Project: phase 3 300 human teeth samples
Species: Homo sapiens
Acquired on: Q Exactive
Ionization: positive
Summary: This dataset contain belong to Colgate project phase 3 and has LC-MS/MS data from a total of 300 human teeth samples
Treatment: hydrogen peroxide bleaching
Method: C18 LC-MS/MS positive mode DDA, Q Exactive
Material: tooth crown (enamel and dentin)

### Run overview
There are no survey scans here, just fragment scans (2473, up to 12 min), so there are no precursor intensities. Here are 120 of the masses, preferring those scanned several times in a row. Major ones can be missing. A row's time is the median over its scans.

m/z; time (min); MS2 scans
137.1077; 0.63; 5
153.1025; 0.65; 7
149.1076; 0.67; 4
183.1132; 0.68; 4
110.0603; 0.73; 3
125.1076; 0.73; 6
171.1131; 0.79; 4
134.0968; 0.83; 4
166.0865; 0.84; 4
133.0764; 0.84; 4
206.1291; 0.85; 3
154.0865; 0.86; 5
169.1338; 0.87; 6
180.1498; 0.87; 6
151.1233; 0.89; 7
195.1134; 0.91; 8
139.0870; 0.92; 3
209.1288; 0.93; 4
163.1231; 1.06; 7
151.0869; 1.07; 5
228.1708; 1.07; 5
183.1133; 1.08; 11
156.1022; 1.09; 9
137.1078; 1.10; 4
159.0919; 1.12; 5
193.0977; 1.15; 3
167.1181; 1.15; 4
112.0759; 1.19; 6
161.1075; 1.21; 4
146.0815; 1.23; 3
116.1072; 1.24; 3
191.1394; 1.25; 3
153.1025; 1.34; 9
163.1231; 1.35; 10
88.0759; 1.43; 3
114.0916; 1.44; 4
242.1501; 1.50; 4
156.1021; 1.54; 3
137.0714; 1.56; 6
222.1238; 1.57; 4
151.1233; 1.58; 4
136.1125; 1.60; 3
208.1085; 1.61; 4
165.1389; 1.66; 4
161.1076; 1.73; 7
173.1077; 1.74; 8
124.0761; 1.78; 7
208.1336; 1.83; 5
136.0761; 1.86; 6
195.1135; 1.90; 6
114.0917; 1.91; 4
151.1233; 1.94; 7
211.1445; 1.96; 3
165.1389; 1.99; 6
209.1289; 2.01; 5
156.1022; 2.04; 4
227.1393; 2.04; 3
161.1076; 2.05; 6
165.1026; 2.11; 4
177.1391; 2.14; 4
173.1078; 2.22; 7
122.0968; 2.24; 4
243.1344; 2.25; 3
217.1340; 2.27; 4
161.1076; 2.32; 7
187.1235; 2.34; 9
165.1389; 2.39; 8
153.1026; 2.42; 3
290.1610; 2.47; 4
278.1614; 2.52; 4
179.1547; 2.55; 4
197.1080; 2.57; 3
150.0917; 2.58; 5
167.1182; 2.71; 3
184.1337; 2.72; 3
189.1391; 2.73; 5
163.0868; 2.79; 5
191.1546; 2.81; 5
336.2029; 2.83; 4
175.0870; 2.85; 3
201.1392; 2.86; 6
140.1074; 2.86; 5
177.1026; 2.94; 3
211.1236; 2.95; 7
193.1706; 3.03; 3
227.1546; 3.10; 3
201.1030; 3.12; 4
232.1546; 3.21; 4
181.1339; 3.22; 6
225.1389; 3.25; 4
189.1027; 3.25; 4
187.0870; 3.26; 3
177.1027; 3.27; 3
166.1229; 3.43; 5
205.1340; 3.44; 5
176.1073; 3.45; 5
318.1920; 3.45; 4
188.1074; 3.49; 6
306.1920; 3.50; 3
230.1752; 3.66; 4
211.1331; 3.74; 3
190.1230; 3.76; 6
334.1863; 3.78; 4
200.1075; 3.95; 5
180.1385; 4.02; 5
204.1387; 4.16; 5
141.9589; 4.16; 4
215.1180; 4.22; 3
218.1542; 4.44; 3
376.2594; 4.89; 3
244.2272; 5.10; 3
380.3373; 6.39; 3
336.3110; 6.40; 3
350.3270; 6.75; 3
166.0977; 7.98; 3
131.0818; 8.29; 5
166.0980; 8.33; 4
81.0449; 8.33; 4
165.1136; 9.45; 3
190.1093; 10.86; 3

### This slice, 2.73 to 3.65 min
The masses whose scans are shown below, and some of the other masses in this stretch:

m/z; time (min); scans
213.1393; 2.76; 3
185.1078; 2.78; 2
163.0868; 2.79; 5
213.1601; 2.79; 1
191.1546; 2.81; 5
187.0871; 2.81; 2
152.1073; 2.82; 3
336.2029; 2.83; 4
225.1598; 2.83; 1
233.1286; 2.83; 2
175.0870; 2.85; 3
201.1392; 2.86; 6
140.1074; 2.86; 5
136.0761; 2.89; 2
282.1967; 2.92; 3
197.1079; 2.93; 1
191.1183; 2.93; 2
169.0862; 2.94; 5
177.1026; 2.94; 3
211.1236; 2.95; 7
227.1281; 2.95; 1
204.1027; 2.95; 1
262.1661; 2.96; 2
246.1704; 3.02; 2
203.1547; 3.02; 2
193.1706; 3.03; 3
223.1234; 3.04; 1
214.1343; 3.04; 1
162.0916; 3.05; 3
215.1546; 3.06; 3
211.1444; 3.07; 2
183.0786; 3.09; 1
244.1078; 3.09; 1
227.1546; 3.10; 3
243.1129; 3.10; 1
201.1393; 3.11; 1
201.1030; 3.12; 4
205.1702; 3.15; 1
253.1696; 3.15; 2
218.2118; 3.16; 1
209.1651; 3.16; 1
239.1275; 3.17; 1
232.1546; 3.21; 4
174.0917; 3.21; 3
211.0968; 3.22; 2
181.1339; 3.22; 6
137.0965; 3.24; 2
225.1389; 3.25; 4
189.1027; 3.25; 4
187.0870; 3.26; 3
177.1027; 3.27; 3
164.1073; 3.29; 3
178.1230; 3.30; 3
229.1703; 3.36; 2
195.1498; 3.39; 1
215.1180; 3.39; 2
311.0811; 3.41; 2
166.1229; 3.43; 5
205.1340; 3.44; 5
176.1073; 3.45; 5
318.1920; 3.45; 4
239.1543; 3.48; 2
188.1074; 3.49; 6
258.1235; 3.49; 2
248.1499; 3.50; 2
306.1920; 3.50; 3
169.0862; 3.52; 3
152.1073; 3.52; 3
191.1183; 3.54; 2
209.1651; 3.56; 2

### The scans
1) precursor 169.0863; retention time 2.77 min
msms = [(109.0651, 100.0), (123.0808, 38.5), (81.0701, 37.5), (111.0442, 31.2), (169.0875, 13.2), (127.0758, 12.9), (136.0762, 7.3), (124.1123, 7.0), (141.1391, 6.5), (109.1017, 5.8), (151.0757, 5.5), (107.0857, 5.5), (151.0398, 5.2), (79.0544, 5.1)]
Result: The ion is C9H13O3+. (p = 1.00).
Peak assignments:
  169.0875 = precursor
  151.0757 = C9H11O2+ (loss of H2O)
  127.0758 = C7H11O2+ (loss of C2H2O)
  123.0808 = C8H11O+ (loss of CH2O2)
  111.0442 = C6H7O2+ (loss of C3H6O)
  109.0651 = C7H9O+ (loss of C2H4O2)
  107.0857 = C8H11+ (loss of CH2O3)
  81.0701 = C6H9+ (loss of C3H4O3)
  79.0544 = C6H7+ (loss of C3H6O3)

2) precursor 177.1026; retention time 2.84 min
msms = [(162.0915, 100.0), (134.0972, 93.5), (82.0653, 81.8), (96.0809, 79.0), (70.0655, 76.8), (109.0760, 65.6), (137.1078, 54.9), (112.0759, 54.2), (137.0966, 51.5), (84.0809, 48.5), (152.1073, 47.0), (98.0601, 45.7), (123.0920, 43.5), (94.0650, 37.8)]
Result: Tentative composition C10H13N2O+. (p = 0.67).
Peak assignments:
  137.0966 = C9H13O+ (loss of CN2)
  134.0972 = C9H12N+ (loss of HNCO)
  123.0920 = C7H11N2+ (loss of C3H2O)
  112.0759 = C6H10NO+ (loss of C4H3N)
  109.0760 = C6H9N2+ (loss of C4H4O)
  98.0601 = C5H8NO+ (loss of C5H5N)
  96.0809 = C6H10N+ (loss of C4H3NO)
  94.0650 = C6H8N+ (loss of C4H5NO)
  84.0809 = C5H10N+ (loss of C5H3NO)
  82.0653 = C5H8N+ (loss of C5H5NO)
  70.0655 = C4H8N+
Structure candidates for C10H14N2O2 [M+H-H2O]+, most likely first:
  O=C1C2CCCN2C(=O)C2CCCN12 (0.14)
  none of these (0.86)

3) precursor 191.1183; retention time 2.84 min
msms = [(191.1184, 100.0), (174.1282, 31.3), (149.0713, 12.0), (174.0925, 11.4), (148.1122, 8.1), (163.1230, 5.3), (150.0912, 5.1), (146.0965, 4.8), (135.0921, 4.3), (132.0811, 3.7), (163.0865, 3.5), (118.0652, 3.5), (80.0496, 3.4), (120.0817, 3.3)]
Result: Tentative composition C11H15N2O+. (p = 0.89).
Peak assignments:
  191.1184 = precursor
  174.0925 = C11H12NO+ (loss of NH3)
  163.1230 = C10H15N2+ (loss of CO)
  163.0865 = C9H11N2O+ (loss of C2H4)
  150.0912 = C9H12NO+ (loss of C2H3N)
  149.0713 = C8H9N2O+ (loss of C3H6)
  148.1122 = C10H14N+ (loss of HNCO)
  146.0965 = C10H12N+ (loss of CH3NO)
  135.0921 = C8H11N2+ (loss of C3H4O)
  132.0811 = C9H10N+ (loss of C2H5NO)
  120.0817 = C8H10N+ (loss of C3H5NO)
  118.0652 = C8H8N+ (loss of C3H7NO)
  80.0496 = C5H6N+

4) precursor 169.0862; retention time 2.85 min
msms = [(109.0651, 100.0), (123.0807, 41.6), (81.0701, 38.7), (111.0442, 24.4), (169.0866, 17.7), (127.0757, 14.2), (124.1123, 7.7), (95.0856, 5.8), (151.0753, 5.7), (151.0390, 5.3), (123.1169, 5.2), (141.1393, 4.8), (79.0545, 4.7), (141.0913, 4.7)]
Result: The ion is C9H13O3+. (p = 1.00).
Peak assignments:
  169.0866 = precursor
  151.0753 = C9H11O2+ (loss of H2O)
  141.0913 = C8H13O2+ (loss of CO)
  127.0757 = C7H11O2+ (loss of C2H2O)
  123.0807 = C8H11O+ (loss of CH2O2)
  111.0442 = C6H7O2+ (loss of C3H6O)
  109.0651 = C7H9O+ (loss of C2H4O2)
  95.0856 = C7H11+ (loss of C2H2O3)
  81.0701 = C6H9+ (loss of C3H4O3)
  79.0545 = C6H7+ (loss of C3H6O3)

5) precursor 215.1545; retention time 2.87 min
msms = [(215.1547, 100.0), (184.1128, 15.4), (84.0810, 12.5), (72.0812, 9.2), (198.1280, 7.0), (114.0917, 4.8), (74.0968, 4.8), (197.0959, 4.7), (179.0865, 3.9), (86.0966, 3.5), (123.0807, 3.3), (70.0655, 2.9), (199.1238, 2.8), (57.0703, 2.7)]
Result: C14H19N2+; most likely C14H18N2 as [M+H]+. No structure assigned. (p = 0.77).
Peak assignments:
  215.1547 = precursor
  199.1238 = C13H15N2+ (loss of CH4)
  198.1280 = C14H16N+ (loss of NH3)
  184.1128 = C13H14N+ (loss of CH5N)
  86.0966 = C5H12N+
  84.0810 = C5H10N+
  74.0968 = C4H12N+
  72.0812 = C4H10N+
  70.0655 = C4H8N+
  57.0703 = C4H9+

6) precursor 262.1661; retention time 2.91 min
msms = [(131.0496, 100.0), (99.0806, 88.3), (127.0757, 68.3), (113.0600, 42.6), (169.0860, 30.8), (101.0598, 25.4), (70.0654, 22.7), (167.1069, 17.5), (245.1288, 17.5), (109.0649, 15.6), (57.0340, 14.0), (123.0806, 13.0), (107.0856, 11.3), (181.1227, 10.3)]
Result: Tentative composition C12H24NO5+. A better scan would help confirm this. (p = 0.78).
Peak assignments:
  181.1227 = C11H17O2+
  169.0860 = C9H13O3+
  167.1069 = C10H15O2+
  131.0496 = C9H7O+
  127.0757 = C7H11O2+
  123.0806 = C8H11O+
  113.0600 = C6H9O2+
  109.0649 = C7H9O+
  107.0856 = C8H11+
  101.0598 = C5H9O2+
  99.0806 = C6H11O+
  57.0340 = C3H5O+

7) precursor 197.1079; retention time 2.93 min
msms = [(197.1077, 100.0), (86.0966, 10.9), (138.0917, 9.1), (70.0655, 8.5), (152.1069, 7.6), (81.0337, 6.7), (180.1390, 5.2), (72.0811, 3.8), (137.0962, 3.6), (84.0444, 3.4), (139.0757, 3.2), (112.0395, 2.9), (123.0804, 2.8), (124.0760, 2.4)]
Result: Tentative composition C13H13N2+. This ion alone may not settle the call.

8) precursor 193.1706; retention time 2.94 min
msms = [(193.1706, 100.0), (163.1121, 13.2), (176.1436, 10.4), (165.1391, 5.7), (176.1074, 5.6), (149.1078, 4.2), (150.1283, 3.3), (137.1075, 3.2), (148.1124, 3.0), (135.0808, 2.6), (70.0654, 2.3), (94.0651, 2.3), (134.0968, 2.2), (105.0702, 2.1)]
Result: Tentative composition C12H21N2+. (p = 0.75).
Peak assignments:
  193.1706 = precursor
  176.1436 = C12H18N+ (loss of NH3)
  165.1391 = C10H17N2+ (loss of C2H4)
  150.1283 = C10H16N+ (loss of C2H5N)
  149.1078 = C9H13N2+ (loss of C3H8)
  148.1124 = C10H14N+ (loss of C2H7N)
  137.1075 = C8H13N2+ (loss of C4H8)
  134.0968 = C9H12N+ (loss of C3H9N)
  105.0702 = C8H9+ (loss of C4H12N2)
  94.0651 = C6H8N+ (loss of C6H13N)
  70.0654 = C4H8N+
Structure candidates for C12H20N2 [M+H]+, most likely first:
  N'-(2-phenylethyl)butane-1,4-diamine, NCCCCNCCc1ccccc1 (0.10)
  none of these (0.90)

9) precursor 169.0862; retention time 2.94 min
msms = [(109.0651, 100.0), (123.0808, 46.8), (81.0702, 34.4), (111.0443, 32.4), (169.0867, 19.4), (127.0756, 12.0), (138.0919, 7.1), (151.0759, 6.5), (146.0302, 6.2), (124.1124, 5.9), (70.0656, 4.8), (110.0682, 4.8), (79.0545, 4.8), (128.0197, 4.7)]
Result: The ion is C9H13O3+. (p = 1.00).
Peak assignments:
  169.0867 = precursor
  151.0759 = C9H11O2+ (loss of H2O)
  127.0756 = C7H11O2+ (loss of C2H2O)
  123.0808 = C8H11O+ (loss of CH2O2)
  111.0443 = C6H7O2+ (loss of C3H6O)
  109.0651 = C7H9O+ (loss of C2H4O2)
  81.0702 = C6H9+ (loss of C3H4O3)
  79.0545 = C6H7+ (loss of C3H6O3)

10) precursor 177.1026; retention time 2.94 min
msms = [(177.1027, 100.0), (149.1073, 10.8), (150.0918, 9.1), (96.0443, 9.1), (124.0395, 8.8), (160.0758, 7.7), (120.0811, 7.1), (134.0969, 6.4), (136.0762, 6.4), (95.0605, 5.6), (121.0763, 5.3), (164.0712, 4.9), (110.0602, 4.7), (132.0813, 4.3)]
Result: The ion is C10H13N2O+. (p = 0.96).
Peak assignments:
  177.1027 = precursor
  160.0758 = C10H10NO+ (loss of NH3)
  150.0918 = C9H12NO+ (loss of HCN)
  149.1073 = C9H13N2+ (loss of CO)
  136.0762 = C8H10NO+ (loss of C2H3N)
  134.0969 = C9H12N+ (loss of HNCO)
  132.0813 = C9H10N+ (loss of CH3NO)
  121.0763 = C7H9N2+ (loss of C3H4O)
  120.0811 = C8H10N+ (loss of C2H3NO)
  110.0602 = C6H8NO+ (loss of C4H5N)
  96.0443 = C5H6NO+ (loss of C5H7N)
  95.0605 = C5H7N2+ (loss of C5H6O)

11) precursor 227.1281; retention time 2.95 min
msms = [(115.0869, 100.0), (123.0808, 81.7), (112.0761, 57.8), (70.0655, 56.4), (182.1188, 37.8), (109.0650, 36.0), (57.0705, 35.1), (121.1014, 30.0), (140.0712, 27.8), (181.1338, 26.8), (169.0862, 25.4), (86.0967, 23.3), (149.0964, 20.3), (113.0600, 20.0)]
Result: By mass alone: 149.0964 C10H13O+, 123.0808 C8H11O+, 121.1014 C9H13+, 113.0600 C6H9O2+, 109.0650 C7H9O+, 86.0967 C5H12N+, 70.0655 C4H8N+, 57.0705 C4H9+.

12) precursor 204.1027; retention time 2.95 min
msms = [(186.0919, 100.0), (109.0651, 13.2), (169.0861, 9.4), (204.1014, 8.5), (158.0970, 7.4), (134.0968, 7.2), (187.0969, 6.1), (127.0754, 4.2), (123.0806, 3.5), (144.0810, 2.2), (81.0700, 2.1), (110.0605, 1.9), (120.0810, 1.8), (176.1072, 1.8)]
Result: C12H14NO2+; most likely C12H13NO2 as [M+H]+. No structure assigned. (p = 0.76).
Peak assignments:
  204.1014 = precursor
  186.0919 = C12H12NO+ (loss of H2O)
  158.0970 = C11H12N+ (loss of CH2O2)
  134.0968 = C9H12N+ (loss of C3H2O2)
  127.0754 = C7H11O2+ (loss of C5H3N)
  109.0651 = C7H9O+ (loss of C5H5NO)
Structure candidates for C12H13NO2 [M+H]+, most likely first:
  3-[(phenylamino)methylidene]pentane-2,4-dione, CC(=O)C(=CNc1ccccc1)C(C)=O (0.25)
  none of these (0.75)

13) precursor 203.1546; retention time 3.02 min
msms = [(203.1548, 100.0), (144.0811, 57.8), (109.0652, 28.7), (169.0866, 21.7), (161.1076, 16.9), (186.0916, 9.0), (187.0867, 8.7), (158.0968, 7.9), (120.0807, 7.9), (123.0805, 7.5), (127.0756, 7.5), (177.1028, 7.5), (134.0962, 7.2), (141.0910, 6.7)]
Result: Tentative composition C13H19N2+.

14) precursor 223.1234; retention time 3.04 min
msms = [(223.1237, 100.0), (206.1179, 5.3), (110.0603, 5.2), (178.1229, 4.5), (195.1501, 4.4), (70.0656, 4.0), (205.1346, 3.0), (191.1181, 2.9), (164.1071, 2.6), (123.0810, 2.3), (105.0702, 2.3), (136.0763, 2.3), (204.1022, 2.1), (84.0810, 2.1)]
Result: By mass alone: 105.0702 C8H9+, 84.0810 C5H10N+, 70.0656 C4H8N+.

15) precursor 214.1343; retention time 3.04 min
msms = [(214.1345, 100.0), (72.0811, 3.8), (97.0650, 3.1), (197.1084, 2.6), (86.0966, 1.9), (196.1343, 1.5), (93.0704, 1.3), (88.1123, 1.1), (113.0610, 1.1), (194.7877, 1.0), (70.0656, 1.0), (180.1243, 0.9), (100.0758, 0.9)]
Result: Tentative composition C13H16N3+. (p = 0.85).
Peak assignments:
  214.1345 = precursor
  197.1084 = C13H13N2+ (loss of NH3)
  93.0704 = C7H9+
  86.0966 = C5H12N+
  72.0811 = C4H10N+
  70.0656 = C4H8N+

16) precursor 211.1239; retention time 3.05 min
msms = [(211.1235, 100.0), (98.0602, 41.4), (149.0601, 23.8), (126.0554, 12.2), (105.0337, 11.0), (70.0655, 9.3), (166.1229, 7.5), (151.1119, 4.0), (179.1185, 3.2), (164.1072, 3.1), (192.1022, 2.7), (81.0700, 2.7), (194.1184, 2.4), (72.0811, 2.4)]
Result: By mass alone: 81.0700 C6H9+, 72.0811 C4H10N+.

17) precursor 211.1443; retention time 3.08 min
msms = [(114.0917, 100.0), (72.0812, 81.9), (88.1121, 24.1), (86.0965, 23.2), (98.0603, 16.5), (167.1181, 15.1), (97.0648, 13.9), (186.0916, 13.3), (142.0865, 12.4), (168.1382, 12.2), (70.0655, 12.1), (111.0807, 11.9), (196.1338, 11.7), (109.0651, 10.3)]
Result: Tentative composition C11H19N2O2+. (p = 0.81).
Peak assignments:
  168.1382 = C10H18NO+ (loss of HNCO)
  167.1181 = C9H15N2O+ (loss of C2H4O)
  142.0865 = C7H12NO2+ (loss of C4H7N)
  114.0917 = C6H12NO+ (loss of C5H7NO)
  111.0807 = C7H11O+
  109.0651 = C7H9O+
  98.0603 = C5H8NO+
  97.0648 = C6H9O+
  88.1121 = C5H14N+
  86.0965 = C5H12N+
  72.0812 = C4H10N+
  70.0655 = C4H8N+

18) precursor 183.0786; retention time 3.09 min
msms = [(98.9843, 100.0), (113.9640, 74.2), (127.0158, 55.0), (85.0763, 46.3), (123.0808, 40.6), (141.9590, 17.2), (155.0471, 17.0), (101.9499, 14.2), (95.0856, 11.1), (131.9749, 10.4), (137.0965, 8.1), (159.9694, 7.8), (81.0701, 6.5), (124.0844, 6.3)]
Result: [M+H]+ of C6H15O4P; a weak lead is Triethyl phosphate, CCOP(=O)(OCC)OCC or something close to it.

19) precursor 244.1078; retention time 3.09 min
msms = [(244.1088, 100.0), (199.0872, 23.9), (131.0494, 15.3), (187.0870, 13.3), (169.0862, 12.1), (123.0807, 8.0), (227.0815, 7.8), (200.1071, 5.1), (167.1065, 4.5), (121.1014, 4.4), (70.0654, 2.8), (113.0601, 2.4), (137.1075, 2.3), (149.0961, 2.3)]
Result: Mass differences fit NH3 to 227.0815, CH3NO to 199.0872. Formula candidates: C13H14N3O2+, score 0.79. The first would be C13H13N3O2 as [M+H]+. If C13H14N3O2+: fragment formulas: 227.0815 C13H11N2O2+, 199.0872 C12H11N2O+, 187.0870 C11H11N2O+, 149.0961 C10H13O+, 131.0494 C9H7O+, 123.0807 C8H11O+, 113.0601 C6H9O2+, 70.0654 C4H8N+.

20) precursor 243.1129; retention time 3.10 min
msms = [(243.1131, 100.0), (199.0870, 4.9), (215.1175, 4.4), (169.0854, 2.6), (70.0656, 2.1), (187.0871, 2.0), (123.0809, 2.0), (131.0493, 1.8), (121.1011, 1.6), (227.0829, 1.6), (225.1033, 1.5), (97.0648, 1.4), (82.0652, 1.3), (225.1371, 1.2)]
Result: Tentative composition C14H15N2O2+. (p = 0.77).
Peak assignments:
  243.1131 = precursor
  227.0829 = C13H11N2O2+ (loss of CH4)
  225.1033 = C14H13N2O+ (loss of H2O)
  215.1175 = C13H15N2O+ (loss of CO)
  199.0870 = C12H11N2O+ (loss of C2H4O)
  187.0871 = C11H11N2O+ (loss of C3H4O)
  131.0493 = C9H7O+
  123.0809 = C8H11O+
  97.0648 = C6H9O+
  82.0652 = C5H8N+
  70.0656 = C4H8N+

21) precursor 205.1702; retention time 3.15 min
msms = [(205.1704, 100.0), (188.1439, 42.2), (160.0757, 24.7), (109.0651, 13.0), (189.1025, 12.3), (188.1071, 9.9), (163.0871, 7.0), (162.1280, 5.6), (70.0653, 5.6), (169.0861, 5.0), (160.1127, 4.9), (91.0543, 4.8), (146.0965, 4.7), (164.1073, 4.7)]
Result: C13H21N2+; most likely C13H20N2 as [M+H]+. No structure assigned. (p = 0.82).
Peak assignments:
  205.1704 = precursor
  188.1439 = C13H18N+ (loss of NH3)
  162.1280 = C11H16N+ (loss of C2H5N)
  160.1127 = C11H14N+ (loss of C2H7N)
  146.0965 = C10H12N+ (loss of C3H9N)
  91.0543 = C7H7+
  70.0653 = C4H8N+

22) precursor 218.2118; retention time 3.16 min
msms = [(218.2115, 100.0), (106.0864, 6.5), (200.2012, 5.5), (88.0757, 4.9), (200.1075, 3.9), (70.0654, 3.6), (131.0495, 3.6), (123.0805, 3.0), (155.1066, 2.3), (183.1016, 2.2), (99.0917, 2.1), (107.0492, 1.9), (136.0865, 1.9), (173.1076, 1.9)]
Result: The ion is C12H28NO2+.

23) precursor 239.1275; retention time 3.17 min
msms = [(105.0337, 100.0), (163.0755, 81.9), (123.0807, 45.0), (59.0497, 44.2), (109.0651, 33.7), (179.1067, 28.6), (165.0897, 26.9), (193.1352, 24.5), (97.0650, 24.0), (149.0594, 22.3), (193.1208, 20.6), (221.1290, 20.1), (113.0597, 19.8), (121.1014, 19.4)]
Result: Mass differences fit C2H4O2 to 179.1067. By mass alone: 123.0807 C8H11O+, 121.1014 C9H13+, 113.0597 C6H9O2+, 109.0651 C7H9O+, 97.0650 C6H9O+, 59.0497 C3H7O+.

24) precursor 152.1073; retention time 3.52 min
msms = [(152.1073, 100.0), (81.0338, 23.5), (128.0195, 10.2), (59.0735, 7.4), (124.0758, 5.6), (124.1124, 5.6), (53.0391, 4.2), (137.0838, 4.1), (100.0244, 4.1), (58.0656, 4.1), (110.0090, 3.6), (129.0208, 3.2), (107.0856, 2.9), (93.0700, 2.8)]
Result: The ion is C9H14NO+. (p = 0.92).
Peak assignments:
  152.1073 = precursor
  137.0838 = C8H11NO+•
  124.1124 = C8H14N+ (loss of CO)
  124.0758 = C7H10NO+ (loss of C2H4)
  107.0856 = C8H11+ (loss of CH3NO)
  93.0700 = C7H9+ (loss of C2H5NO)
  81.0338 = C5H5O+ (loss of C4H9N)
  58.0656 = C3H8N+ (loss of C6H6O)
  53.0391 = C4H5+ (loss of C5H9NO)

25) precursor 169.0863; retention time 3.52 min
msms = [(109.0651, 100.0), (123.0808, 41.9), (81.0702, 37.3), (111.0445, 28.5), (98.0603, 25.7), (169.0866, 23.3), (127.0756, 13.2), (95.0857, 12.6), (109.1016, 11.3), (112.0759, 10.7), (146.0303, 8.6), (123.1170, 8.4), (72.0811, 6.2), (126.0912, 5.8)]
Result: The ion is C9H13O3+. (p = 1.00).
Peak assignments:
  169.0866 = precursor
  127.0756 = C7H11O2+ (loss of C2H2O)
  123.0808 = C8H11O+ (loss of CH2O2)
  111.0445 = C6H7O2+ (loss of C3H6O)
  109.0651 = C7H9O+ (loss of C2H4O2)
  95.0857 = C7H11+ (loss of C2H2O3)
  81.0702 = C6H9+ (loss of C3H4O3)

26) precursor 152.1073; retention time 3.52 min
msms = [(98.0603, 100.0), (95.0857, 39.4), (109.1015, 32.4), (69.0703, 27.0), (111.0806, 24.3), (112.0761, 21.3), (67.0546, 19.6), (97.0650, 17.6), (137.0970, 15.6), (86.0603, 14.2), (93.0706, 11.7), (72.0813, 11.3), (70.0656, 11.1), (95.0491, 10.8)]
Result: The ion is C9H14NO+. (p = 0.97).
Peak assignments:
  112.0761 = C6H10NO+ (loss of C3H4)
  111.0806 = C7H11O+ (loss of C2H3N)
  109.1015 = C8H13+ (loss of HNCO)
  98.0603 = C5H8NO+ (loss of C4H6)
  97.0650 = C6H9O+ (loss of C3H5N)
  95.0857 = C7H11+ (loss of C2H3NO)
  95.0491 = C6H7O+ (loss of C3H7N)
  93.0706 = C7H9+ (loss of C2H5NO)
  86.0603 = C4H8NO+ (loss of C5H6)
  72.0813 = C4H10N+ (loss of C5H4O)
  70.0656 = C4H8N+ (loss of C5H6O)
  69.0703 = C5H9+ (loss of C4H5NO)
  67.0546 = C5H7+ (loss of C4H7NO)

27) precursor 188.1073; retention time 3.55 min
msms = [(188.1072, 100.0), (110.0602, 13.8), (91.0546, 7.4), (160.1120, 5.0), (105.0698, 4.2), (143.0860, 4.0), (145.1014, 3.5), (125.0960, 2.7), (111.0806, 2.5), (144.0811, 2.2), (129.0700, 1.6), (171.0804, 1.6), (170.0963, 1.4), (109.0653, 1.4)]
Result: The ion is C12H14NO+. (p = 1.00).
Peak assignments:
  188.1072 = precursor
  171.0804 = C12H11O+ (loss of NH3)
  170.0963 = C12H12N+ (loss of H2O)
  160.1120 = C11H14N+ (loss of CO)
  145.1014 = C11H13+ (loss of HNCO)
  144.0811 = C10H10N+ (loss of C2H4O)
  143.0860 = C11H11+ (loss of CH3NO)
  129.0700 = C10H9+ (loss of C2H5NO)
  111.0806 = C7H11O+ (loss of C5H3N)
  110.0602 = C6H8NO+ (loss of C6H6)
  109.0653 = C7H9O+ (loss of C5H5N)
  105.0698 = C8H9+ (loss of C4H5NO)
  91.0546 = C7H7+ (loss of C5H7NO)

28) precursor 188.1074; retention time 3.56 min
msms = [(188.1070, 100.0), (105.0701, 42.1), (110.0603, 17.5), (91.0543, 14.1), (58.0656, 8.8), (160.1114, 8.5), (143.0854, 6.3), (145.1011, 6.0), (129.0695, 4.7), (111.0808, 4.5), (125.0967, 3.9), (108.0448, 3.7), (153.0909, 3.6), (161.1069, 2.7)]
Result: The ion is C12H14NO+. (p = 0.98).
Peak assignments:
  188.1070 = precursor
  145.1011 = C11H13+ (loss of HNCO)
  143.0854 = C11H11+ (loss of CH3NO)
  129.0695 = C10H9+ (loss of C2H5NO)
  111.0808 = C7H11O+ (loss of C5H3N)
  110.0603 = C6H8NO+ (loss of C6H6)
  108.0448 = C6H6NO+ (loss of C6H8)
  105.0701 = C8H9+ (loss of C4H5NO)
  91.0543 = C7H7+ (loss of C5H7NO)
  58.0656 = C3H8N+

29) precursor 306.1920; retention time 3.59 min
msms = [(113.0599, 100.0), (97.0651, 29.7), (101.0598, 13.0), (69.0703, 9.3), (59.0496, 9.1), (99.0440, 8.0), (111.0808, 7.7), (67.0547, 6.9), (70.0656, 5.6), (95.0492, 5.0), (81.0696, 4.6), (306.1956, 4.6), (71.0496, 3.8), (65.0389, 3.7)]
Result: C14H28NO6+; most likely C14H24O6 as [M+NH4]+. No structure assigned. (p = 0.95).
Peak assignments:
  113.0599 = C6H9O2+
  111.0808 = C7H11O+
  101.0598 = C5H9O2+
  99.0440 = C5H7O2+
  97.0651 = C6H9O+
  95.0492 = C6H7O+
  81.0696 = C6H9+
  69.0703 = C5H9+
  67.0547 = C5H7+
  59.0496 = C3H7O+

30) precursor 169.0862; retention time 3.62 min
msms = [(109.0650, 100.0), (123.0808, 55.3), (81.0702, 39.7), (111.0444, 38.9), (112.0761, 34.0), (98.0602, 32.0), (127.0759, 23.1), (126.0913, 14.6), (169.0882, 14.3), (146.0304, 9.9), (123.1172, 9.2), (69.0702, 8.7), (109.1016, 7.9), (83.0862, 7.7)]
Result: C9H13O3+; most likely C9H12O3 as [M+H]+. No structure assigned. (p = 0.91).
Peak assignments:
  169.0882 = precursor
  127.0759 = C7H11O2+ (loss of C2H2O)
  123.0808 = C8H11O+ (loss of CH2O2)
  111.0444 = C6H7O2+ (loss of C3H6O)
  109.0650 = C7H9O+ (loss of C2H4O2)
  83.0862 = C6H11+ (loss of C3H2O3)
  81.0702 = C6H9+ (loss of C3H4O3)
  69.0702 = C5H9+
Structure candidates for C9H12O3 [M+H]+, most likely first:
  3-methyl-2-(3-oxobutyl)-2H-furan-5-one, CC(=O)CCC1OC(=O)C=C1C (0.40)
  3,5-dimethyl-5-(2-oxopropyl)furan-2-one, CC(=O)CC1(C)C=C(C)C(=O)O1 (0.10)
  CC(=O)CCC1=C(C)COC1=O (in silico) (0.05)
  none of these (0.45)

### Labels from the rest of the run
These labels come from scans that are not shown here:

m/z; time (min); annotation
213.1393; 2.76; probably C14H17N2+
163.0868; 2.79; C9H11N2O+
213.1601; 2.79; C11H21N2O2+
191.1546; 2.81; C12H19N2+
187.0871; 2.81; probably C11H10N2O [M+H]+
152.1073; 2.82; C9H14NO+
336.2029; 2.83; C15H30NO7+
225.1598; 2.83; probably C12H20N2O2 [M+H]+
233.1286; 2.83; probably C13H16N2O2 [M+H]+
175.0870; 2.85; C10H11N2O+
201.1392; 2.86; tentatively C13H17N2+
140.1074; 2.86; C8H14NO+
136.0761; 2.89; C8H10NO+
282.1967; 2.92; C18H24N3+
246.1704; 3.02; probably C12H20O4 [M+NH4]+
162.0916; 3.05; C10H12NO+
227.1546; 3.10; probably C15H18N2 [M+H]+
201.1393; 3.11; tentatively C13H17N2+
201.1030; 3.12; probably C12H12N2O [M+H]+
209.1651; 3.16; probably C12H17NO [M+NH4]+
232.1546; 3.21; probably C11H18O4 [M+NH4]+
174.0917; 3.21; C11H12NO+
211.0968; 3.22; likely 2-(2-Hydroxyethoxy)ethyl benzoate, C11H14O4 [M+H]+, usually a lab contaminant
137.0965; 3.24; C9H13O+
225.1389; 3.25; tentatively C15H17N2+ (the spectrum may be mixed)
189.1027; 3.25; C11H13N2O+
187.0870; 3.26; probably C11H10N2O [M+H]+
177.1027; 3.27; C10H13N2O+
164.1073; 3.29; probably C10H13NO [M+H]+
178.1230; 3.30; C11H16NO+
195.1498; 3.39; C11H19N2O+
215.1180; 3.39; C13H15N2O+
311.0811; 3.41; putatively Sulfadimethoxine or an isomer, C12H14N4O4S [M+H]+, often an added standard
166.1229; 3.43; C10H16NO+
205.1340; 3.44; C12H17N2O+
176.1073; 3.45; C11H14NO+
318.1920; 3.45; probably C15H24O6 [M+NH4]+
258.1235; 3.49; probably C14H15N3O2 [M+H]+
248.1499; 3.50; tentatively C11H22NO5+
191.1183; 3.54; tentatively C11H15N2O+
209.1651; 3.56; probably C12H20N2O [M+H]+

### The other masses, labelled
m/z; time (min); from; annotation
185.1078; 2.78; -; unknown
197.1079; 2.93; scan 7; tentatively C13H13N2+
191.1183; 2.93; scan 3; tentatively C11H15N2O+
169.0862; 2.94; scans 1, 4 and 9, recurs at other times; C9H13O3+ (perhaps background, or a peak's tail)
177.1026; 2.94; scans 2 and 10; tentatively C10H13N2O+
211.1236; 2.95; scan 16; unknown
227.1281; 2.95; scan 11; unknown
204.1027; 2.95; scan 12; probably C12H13NO2 [M+H]+
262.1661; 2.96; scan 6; tentatively C12H24NO5+
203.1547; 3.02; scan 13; tentatively C13H19N2+
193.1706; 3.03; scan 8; tentatively C12H21N2+
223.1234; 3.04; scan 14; unknown
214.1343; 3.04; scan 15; tentatively C13H16N3+
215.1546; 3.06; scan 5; probably C14H18N2 [M+H]+
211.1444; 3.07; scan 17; tentatively C11H19N2O2+
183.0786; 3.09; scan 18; tentatively Triethyl phosphate or an isomer, C6H15O4P [M+H]+, usually a lab contaminant
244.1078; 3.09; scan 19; unknown
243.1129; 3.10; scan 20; tentatively C14H15N2O2+
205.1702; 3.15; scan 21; probably C13H20N2 [M+H]+
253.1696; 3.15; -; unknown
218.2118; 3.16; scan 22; probably C12H28NO2+
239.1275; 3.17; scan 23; unknown
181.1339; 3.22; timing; probably [M+NH4]+ of the molecule that gives 164.1073 (C10H13NO)
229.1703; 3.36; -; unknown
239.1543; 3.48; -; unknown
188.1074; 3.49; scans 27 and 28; C12H14NO+
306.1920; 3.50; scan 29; probably C14H24O6 [M+NH4]+
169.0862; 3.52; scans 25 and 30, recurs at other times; probably C9H12O3 [M+H]+ (perhaps background, or a peak's tail)
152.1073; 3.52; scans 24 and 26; C9H14NO+

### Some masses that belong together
- At 3.29 min, 2 masses probably come from one molecule, C10H13NO: 164.1073 [M+H]+ and 181.1339 [M+NH4]+.